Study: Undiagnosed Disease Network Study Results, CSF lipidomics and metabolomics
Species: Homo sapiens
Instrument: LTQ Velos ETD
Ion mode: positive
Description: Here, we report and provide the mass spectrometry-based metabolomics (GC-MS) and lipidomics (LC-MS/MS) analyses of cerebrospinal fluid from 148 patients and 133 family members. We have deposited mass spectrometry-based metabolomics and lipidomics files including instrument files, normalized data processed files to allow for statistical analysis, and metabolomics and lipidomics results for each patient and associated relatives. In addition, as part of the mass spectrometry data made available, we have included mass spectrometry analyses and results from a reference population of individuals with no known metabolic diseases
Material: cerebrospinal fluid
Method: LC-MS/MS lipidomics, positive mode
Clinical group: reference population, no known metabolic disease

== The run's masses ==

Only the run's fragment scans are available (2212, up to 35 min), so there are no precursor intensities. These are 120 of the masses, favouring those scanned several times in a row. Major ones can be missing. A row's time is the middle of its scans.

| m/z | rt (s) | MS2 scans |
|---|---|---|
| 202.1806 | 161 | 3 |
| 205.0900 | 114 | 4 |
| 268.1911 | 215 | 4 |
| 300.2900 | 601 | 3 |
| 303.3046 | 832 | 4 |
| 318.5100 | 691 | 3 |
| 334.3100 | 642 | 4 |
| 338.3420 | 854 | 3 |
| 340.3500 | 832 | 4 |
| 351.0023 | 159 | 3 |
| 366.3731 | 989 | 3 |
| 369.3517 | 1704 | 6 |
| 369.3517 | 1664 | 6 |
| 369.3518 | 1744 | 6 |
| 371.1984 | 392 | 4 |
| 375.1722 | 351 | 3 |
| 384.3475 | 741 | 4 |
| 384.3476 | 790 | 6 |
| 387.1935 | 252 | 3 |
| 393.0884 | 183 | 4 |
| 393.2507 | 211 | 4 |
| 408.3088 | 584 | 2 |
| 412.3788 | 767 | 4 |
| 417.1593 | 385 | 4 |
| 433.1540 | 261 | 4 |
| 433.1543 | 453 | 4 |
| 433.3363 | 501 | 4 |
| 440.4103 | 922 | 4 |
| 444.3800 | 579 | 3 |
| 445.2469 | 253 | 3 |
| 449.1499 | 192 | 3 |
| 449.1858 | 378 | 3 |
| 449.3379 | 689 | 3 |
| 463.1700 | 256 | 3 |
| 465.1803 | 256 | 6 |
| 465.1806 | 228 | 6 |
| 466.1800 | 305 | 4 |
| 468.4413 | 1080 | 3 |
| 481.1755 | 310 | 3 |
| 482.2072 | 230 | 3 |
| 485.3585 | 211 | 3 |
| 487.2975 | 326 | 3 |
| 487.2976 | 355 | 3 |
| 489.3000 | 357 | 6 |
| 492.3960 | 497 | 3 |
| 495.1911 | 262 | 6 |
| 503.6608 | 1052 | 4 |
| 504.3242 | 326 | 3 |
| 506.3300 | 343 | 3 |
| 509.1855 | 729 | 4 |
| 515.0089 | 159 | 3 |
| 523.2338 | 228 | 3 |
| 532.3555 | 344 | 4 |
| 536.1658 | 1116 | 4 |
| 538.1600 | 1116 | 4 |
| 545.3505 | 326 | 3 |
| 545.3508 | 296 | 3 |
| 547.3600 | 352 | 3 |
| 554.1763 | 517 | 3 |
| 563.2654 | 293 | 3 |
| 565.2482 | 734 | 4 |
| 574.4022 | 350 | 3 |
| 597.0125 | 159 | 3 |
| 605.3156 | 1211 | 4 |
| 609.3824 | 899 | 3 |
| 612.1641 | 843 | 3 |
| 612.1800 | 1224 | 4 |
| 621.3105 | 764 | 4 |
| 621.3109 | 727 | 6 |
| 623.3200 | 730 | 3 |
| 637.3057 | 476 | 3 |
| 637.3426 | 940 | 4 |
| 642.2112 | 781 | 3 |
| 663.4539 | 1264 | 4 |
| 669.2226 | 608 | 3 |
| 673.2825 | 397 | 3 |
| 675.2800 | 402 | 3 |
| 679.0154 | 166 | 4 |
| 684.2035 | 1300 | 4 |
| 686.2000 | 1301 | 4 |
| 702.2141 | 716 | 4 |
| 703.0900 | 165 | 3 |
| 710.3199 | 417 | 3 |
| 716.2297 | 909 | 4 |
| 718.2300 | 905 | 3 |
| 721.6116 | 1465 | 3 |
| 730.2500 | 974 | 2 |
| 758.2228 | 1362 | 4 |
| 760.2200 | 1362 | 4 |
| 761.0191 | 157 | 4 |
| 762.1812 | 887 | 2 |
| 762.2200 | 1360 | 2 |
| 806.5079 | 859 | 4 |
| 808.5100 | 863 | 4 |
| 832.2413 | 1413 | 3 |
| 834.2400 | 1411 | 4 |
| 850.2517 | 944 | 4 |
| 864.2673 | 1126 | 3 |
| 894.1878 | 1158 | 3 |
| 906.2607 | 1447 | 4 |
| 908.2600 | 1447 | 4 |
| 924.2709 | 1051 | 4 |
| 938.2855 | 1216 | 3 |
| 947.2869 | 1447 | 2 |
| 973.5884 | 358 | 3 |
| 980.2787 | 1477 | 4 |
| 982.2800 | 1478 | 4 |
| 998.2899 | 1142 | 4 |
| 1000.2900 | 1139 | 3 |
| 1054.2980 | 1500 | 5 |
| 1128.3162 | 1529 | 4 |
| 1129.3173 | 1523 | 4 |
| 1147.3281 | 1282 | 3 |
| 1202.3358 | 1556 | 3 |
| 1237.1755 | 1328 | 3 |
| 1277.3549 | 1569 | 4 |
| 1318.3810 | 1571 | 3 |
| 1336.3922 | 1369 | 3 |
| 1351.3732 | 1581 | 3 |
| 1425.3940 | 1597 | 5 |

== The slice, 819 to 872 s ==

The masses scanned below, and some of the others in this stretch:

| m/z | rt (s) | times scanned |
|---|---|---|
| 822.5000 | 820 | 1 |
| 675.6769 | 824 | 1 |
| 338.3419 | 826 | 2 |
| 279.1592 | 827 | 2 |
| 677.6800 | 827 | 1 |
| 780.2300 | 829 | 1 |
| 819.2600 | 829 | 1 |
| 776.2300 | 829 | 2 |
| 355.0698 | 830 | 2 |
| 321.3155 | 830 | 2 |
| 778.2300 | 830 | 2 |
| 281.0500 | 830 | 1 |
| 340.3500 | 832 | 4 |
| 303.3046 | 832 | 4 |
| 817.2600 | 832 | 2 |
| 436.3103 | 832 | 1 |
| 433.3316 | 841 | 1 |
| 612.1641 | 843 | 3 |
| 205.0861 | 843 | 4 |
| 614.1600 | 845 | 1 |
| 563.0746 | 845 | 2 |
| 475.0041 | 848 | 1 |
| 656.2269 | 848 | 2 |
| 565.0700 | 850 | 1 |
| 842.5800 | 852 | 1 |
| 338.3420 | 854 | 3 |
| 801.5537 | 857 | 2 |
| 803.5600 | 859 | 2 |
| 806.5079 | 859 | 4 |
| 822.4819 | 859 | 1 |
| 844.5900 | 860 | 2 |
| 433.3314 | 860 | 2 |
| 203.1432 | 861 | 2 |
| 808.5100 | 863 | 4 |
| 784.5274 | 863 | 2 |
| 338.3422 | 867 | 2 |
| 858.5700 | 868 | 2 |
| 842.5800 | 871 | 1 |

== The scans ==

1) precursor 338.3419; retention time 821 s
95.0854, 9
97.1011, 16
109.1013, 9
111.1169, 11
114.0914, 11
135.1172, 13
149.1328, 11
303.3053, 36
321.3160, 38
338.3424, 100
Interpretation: C22H43NO, seen as [M+H]+: FA 22:1 amide.
Peak formulas, by exact mass:
97.1011 C7H13+
109.1013 C8H13+
111.1169 C8H15+
114.0914 C6H12NO+
135.1172 C10H15+
149.1328 C11H17+
303.3053 C22H39+
321.3160 C22H41O+
338.3424 C22H44NO+ precursor

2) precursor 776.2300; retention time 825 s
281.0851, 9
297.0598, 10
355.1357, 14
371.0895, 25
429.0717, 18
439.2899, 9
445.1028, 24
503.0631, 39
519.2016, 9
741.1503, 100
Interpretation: Reads as siloxane background ion. This scan alone may not settle the call. (p = 0.91)

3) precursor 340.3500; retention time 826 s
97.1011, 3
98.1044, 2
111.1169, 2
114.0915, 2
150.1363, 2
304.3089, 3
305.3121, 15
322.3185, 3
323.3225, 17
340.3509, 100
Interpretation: Precursor loses NH3 to 323.3225, H2O + NH3 to 305.3121. Small ions: 111.1169 C8H15+, 97.1011 C7H13+.

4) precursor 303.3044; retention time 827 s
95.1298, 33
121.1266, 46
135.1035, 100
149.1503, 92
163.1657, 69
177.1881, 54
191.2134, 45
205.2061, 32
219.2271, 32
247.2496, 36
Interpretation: The ion is C22H39+. This scan alone may not settle the call. Some main peaks are unassigned, so the spectrum may be mixed.

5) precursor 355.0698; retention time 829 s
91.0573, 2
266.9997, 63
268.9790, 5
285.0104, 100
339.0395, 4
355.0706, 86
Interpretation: Reads as siloxane background ion. (p = 0.95)

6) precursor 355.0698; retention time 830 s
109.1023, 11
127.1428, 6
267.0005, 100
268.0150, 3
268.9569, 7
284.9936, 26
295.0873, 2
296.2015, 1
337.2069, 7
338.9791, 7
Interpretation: Reads as siloxane background ion. This scan alone may not settle the call. (p = 0.93)

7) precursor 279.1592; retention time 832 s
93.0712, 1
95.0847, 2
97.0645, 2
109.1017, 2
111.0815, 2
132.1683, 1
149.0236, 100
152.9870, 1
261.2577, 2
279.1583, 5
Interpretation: [M+H]+ of C16H22O4; a weak lead is Dibutyl phthalate, CCCCOC(=O)c1ccccc1C(=O)OCCCC or something close to it. (p = 0.52).
Peak formulas, by exact mass:
149.0236 C8H5O3+
279.1583 C16H23O4+ precursor

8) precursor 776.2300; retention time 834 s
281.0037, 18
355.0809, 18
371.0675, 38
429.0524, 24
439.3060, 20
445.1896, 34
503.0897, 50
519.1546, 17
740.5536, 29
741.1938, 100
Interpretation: Reads as siloxane background ion. This scan alone may not settle the call. (p = 0.85)

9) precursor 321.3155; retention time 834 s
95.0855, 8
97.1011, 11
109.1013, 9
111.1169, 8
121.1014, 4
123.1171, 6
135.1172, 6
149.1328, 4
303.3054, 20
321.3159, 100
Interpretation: This mass peaks at the same time as that of scan 1, and the two masses fit one molecule, C22H43NO, as [M+H]+ there and [M+H-NH3]+ here. The ion is then C22H41O+.
Peak formulas, by exact mass:
95.0855 C7H11+
97.1011 C7H13+
109.1013 C8H13+
111.1169 C8H15+
121.1014 C9H13+
123.1171 C9H15+
135.1172 C10H15+
149.1328 C11H17+
303.3054 C22H39+
321.3159 C22H41O+ precursor

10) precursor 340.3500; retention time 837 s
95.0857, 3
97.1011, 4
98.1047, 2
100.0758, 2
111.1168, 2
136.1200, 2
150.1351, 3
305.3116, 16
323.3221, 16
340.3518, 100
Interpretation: Precursor loses NH3 to 323.3221, H2O + NH3 to 305.3116. Small ions: 111.1168 C8H15+, 97.1011 C7H13+, 95.0857 C7H11+.

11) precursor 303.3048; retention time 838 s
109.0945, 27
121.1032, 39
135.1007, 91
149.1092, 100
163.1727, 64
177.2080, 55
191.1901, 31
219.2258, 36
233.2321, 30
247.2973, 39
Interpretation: The ion is C22H39+. This scan alone may not settle the call. Some main peaks are unassigned, so the spectrum may be mixed.

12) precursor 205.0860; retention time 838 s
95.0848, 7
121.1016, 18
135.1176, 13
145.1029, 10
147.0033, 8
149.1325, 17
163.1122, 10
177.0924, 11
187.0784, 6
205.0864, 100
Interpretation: Tentative composition C12H13O3+.

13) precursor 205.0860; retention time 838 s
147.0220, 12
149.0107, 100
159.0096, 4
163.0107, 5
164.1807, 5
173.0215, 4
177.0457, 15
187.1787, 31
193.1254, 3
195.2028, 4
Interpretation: Tentative composition C12H13O3+. This scan alone may not settle the call. Some main peaks are unassigned, so the spectrum may be mixed.

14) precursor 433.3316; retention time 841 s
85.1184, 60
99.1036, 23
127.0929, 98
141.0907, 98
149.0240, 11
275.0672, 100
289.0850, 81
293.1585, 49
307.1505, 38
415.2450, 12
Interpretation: Tentative composition C27H45O4+. This scan alone may not settle the call. Some main peaks are unassigned, so the spectrum may be mixed.

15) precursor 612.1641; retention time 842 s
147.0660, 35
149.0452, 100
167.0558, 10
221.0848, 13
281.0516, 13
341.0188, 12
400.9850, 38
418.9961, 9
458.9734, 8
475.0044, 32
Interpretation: Reads as siloxane background ion. (p = 0.95)

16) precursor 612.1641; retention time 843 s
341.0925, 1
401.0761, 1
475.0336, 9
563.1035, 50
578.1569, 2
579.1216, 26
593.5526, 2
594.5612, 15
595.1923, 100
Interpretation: Reads as siloxane background ion. This scan alone may not settle the call. (p = 0.93)

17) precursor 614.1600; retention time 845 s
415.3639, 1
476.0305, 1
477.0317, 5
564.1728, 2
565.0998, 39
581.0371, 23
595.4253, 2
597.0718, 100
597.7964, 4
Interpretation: Reads as siloxane background ion. This scan alone may not settle the call. (p = 0.93)

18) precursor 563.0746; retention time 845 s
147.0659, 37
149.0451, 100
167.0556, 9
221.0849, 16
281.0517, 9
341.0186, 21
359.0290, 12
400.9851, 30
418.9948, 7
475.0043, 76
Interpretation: Reads as siloxane background ion. (p = 0.95)

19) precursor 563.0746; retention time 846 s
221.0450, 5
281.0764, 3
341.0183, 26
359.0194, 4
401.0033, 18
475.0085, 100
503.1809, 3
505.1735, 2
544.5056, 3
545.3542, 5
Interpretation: Reads as siloxane background ion. This scan alone may not settle the call. (p = 0.93)

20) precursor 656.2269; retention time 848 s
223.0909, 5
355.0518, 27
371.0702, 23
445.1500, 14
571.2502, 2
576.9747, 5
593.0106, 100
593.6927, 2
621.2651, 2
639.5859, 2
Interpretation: Reads as siloxane background ion. This scan alone may not settle the call. (p = 0.93)

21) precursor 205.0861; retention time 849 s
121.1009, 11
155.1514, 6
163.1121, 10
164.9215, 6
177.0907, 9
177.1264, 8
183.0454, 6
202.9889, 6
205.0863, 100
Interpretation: Tentative composition C12H13O3+.

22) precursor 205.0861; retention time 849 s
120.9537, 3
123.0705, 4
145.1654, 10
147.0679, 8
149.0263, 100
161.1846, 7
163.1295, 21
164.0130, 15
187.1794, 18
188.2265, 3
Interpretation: Tentative composition C12H13O3+. This scan alone may not settle the call. Some main peaks are unassigned, so the spectrum may be mixed.

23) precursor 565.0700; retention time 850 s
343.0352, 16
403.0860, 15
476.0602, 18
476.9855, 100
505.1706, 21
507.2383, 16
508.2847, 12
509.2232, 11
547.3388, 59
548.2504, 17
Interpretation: Reads as siloxane background ion. This scan alone may not settle the call. (p = 0.93)

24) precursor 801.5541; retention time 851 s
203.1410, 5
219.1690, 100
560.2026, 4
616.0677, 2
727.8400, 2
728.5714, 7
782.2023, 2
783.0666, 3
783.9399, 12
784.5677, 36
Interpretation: Tentatively Irganox 3114, CC(C)(C)c1cc(Cn2c(=O)n(Cc3cc(C(C)(C)C)c(O)c(C(C)(C)C)c3)c(=O)n(Cc3cc(C(C)(C)C)c(O)c(C(C)(C)C)c3)c2=O)cc(C(C)(C)C)c1O (C48H69N3O6, [M+NH4]+). This scan alone may not settle the call. (p = 0.59).
Peak formulas, by exact mass:
203.1410 C9H19N2O3+
219.1690 C10H23N2O3+
Structure candidates for C48H69N3O6 [M+NH4]+, most likely first:
Irganox 3114, CC(C)(C)c1cc(Cn2c(=O)n(Cc3cc(C(C)(C)C)c(O)c(C(C)(C)C)c3)c(=O)n(Cc3cc(C(C)(C)C)c(O)c(C(C)(C)C)c3)c2=O)cc(C(C)(C)C)c1O: 59%
something else: 41%

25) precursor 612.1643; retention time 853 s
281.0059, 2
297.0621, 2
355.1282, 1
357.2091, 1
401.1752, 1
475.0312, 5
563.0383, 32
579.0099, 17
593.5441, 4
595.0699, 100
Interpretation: Reads as siloxane background ion. This scan alone may not settle the call. (p = 0.93)

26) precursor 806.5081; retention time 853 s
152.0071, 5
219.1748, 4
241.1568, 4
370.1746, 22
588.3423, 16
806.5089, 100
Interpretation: Elutes with scan 24, and the two masses fit one molecule, C48H69N3O6, as [M+NH4]+ there and [M+Na]+ here. From this scan alone: [M+Na]+ of C48H69N3O6; a weak lead is CC(C)Cc1cc(Cn2c(=O)n(Cc3cc(CC(C)C)c(O)c(C(C)(C)C)c3)c(=O)n(Cc3cc(CC(C)C)c(O)c(C(C)(C)C)c3)c2=O)cc(C(C)(C)C)c1O or something close to it. (p = 0.51). Class: Benzene and substituted derivatives.
Peak formulas, by exact mass:
152.0071 C3H3N3NaO3+
219.1748 C15H23O+
806.5089 C48H69N3NaO6+ precursor

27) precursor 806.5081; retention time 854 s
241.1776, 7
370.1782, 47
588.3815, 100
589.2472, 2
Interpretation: Comes out with scan 24, and together they fit one molecule, C48H69N3O6, as [M+NH4]+ there and [M+Na]+ here. The ion is then C48H69N3NaO6+.
Peak formulas, by exact mass:
241.1776 C12H26NaO3+

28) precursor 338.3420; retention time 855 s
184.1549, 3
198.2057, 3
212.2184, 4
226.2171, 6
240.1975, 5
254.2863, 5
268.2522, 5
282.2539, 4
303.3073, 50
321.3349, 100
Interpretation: Tentative composition C22H44NO+. Some main peaks are unassigned, so the spectrum may be mixed.

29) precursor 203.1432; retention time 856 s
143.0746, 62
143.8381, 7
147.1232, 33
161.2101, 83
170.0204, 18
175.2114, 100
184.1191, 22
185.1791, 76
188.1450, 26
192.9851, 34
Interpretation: Tentative composition C14H19O+. This scan alone may not settle the call. Some main peaks are unassigned, so the spectrum may be mixed.

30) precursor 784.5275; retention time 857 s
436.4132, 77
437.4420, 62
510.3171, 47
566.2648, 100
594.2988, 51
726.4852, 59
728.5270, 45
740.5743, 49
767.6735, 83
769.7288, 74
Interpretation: Tentative composition C48H70N3O6+. This ion alone may not settle the call.

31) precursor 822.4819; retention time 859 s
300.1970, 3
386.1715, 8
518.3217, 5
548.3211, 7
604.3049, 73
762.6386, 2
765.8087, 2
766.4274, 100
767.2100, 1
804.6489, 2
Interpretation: Appears at about the same time as scan 24, and the two masses fit one molecule, C48H69N3O6, as [M+NH4]+ there and [M+K]+ here. So this ion is probably C48H69KN3O6+.
Peak formulas, by exact mass:
548.3211 C37H42NO3+
604.3049 C34H47KNO6+

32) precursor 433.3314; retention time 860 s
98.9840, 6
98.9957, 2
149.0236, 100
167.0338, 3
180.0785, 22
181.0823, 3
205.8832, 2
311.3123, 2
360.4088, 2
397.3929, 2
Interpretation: C27H45O4+; most likely C27H44O4 as [M+H]+. No structure assigned. (p = 0.73). Class: Benzene and substituted derivatives.
Peak formulas, by exact mass:
149.0236 C8H5O3+
Structure candidates for C27H44O4 [M+H]+, most likely first:
2-O-decyl 1-O-nonyl benzene-1,2-dicarboxylate, CCCCCCCCCCOC(=O)c1ccccc1C(=O)OCCCCCCCCC: 10%
something else: 90%

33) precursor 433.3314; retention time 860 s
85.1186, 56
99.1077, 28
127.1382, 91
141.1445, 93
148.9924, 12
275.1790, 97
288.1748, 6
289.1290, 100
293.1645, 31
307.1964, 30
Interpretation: Tentative composition C27H45O4+. This scan alone may not settle the call. Some main peaks are unassigned, so the spectrum may be mixed.

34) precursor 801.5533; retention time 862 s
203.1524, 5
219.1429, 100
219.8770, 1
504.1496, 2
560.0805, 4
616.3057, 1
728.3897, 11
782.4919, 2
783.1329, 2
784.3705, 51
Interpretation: Tentative composition C48H73N4O6+. This scan alone may not settle the call. Some main peaks are unassigned, so the spectrum may be mixed.

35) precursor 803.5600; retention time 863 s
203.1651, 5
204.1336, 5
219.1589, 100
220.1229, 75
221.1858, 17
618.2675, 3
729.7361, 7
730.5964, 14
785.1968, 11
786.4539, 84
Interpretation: Tentative composition C48H73N4O6+. The selected precursor is its M+2 isotope peak.

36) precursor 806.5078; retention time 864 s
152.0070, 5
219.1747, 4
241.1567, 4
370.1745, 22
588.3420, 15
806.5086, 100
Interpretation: This mass peaks at the same time as that of scan 24, and together they fit one molecule, C48H69N3O6, as [M+NH4]+ there and [M+Na]+ here. Going by this scan only: [M+Na]+ of C48H69N3O6; a weak lead is CC(C)Cc1cc(Cn2c(=O)n(Cc3cc(CC(C)C)c(O)c(C(C)(C)C)c3)c(=O)n(Cc3cc(CC(C)C)c(O)c(C(C)(C)C)c3)c2=O)cc(C(C)(C)C)c1O or something close to it. (p = 0.51).
Peak formulas, by exact mass:
152.0070 C3H3N3NaO3+
219.1747 C15H23O+
806.5086 C48H69N3NaO6+ precursor

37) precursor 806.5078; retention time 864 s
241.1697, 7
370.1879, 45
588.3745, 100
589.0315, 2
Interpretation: This mass peaks at the same time as that of scan 24, and the two masses fit one molecule, C48H69N3O6, as [M+NH4]+ there and [M+Na]+ here. The ion is then C48H69N3NaO6+.
Peak formulas, by exact mass:
370.1879 C22H25N3NaO+
588.3745 C34H51N3NaO4+

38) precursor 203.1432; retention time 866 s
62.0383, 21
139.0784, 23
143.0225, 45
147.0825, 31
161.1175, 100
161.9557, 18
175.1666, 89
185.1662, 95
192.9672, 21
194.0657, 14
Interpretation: Tentative composition C14H19O+. This scan alone may not settle the call. Some main peaks are unassigned, so the spectrum may be mixed.

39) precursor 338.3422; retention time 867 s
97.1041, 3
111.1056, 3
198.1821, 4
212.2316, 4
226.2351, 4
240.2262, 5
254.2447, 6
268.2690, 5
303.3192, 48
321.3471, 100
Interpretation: The ion is C22H44NO+. This scan alone may not settle the call. Some main peaks are unassigned, so the spectrum may be mixed.

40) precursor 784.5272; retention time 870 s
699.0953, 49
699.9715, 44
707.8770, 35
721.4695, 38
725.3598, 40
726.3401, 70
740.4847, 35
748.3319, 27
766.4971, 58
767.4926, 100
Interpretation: Tentative composition C48H70N3O6+. This ion alone may not settle the call.

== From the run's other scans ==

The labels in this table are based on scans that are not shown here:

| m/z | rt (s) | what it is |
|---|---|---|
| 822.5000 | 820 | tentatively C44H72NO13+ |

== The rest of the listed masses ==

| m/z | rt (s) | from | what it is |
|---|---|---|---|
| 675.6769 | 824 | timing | probably [2M+H]+ of the molecule that gives 338.3419 (putatively FA 22:1 amide), usually a lab contaminant |
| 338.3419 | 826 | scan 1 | putatively FA 22:1 amide, C22H43NO [M+H]+, usually a lab contaminant |
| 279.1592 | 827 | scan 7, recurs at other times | tentatively Dibutyl phthalate or an isomer, C16H22O4 [M+H]+, usually a lab contaminant (perhaps background, or a peak's tail) |
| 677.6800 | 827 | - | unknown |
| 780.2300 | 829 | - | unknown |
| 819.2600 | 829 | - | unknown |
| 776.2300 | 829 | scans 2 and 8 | probably a siloxane background ion |
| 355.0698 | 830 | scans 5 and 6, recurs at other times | probably a siloxane background ion (perhaps background, or a peak's tail) |
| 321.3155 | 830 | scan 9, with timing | probably [M+H-NH3]+ of the molecule that gives 338.3419 (putatively FA 22:1 amide), usually a lab contaminant |
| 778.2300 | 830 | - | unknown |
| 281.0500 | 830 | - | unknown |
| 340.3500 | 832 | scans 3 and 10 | unknown |
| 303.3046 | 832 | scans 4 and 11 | probably C22H39+ (the spectrum may be mixed) |
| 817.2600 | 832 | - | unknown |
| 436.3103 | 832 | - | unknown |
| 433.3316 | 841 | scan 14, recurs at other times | tentatively C27H45O4+ (the spectrum may be mixed) (perhaps background, or a peak's tail) |
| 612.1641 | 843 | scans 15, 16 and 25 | probably a siloxane background ion |
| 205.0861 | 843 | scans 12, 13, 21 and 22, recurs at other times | tentatively C12H13O3+ (perhaps background, or a peak's tail) |
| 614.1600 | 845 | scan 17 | probably a siloxane background ion |
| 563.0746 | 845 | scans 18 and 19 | probably a siloxane background ion |
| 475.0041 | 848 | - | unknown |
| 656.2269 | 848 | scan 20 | probably a siloxane background ion |
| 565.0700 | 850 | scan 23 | probably a siloxane background ion |
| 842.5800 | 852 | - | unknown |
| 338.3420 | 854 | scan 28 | tentatively C22H44NO+ (the spectrum may be mixed) |
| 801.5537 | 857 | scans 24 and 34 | tentatively Irganox 3114, C48H69N3O6 [M+NH4]+, usually a lab contaminant |
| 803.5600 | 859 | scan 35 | perhaps an isotope peak of C48H73N4O6+ |
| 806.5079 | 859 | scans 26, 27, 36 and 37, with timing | tentatively CC(C)Cc1cc(Cn2c(=O)n(Cc3cc(CC(C)C)c(O)c(C(C)(C)C)c3)c(=O)n(Cc3cc(CC(C)C)c(O)c(C(C)(C)C)c3)c2=O)cc(C(C)(C)C)c1O or an isomer, C48H69N3O6 [M+Na]+, usually a lab contaminant, though it may just be [M+Na]+ of the molecule that gives 801.5537 (tentatively Irganox 3114), usually a lab contaminant |
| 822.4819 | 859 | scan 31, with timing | probably [M+K]+ of the molecule that gives 801.5537 (tentatively Irganox 3114), usually a lab contaminant |
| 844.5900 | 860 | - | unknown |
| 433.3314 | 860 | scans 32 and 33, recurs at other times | probably C27H44O4 [M+H]+ (perhaps background, or a peak's tail) |
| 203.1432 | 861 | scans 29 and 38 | tentatively C14H19O+ (the spectrum may be mixed) |
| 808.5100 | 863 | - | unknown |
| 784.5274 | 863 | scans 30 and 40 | tentatively C48H70N3O6+ |
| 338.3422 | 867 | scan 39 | probably C22H44NO+ (the spectrum may be mixed) |
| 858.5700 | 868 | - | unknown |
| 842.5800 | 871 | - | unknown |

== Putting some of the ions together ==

- At 826 s, 3 masses probably come from one molecule, putatively FA 22:1 amide (C22H43NO), usually a lab contaminant: 338.3419 [M+H]+, 675.6769 [2M+H]+ and 321.3155 [M+H-NH3]+.
- At 857 s, 2 masses probably come from one molecule, tentatively Irganox 3114 (C48H69N3O6), usually a lab contaminant: 801.5537 [M+NH4]+ and 822.4819 [M+K]+.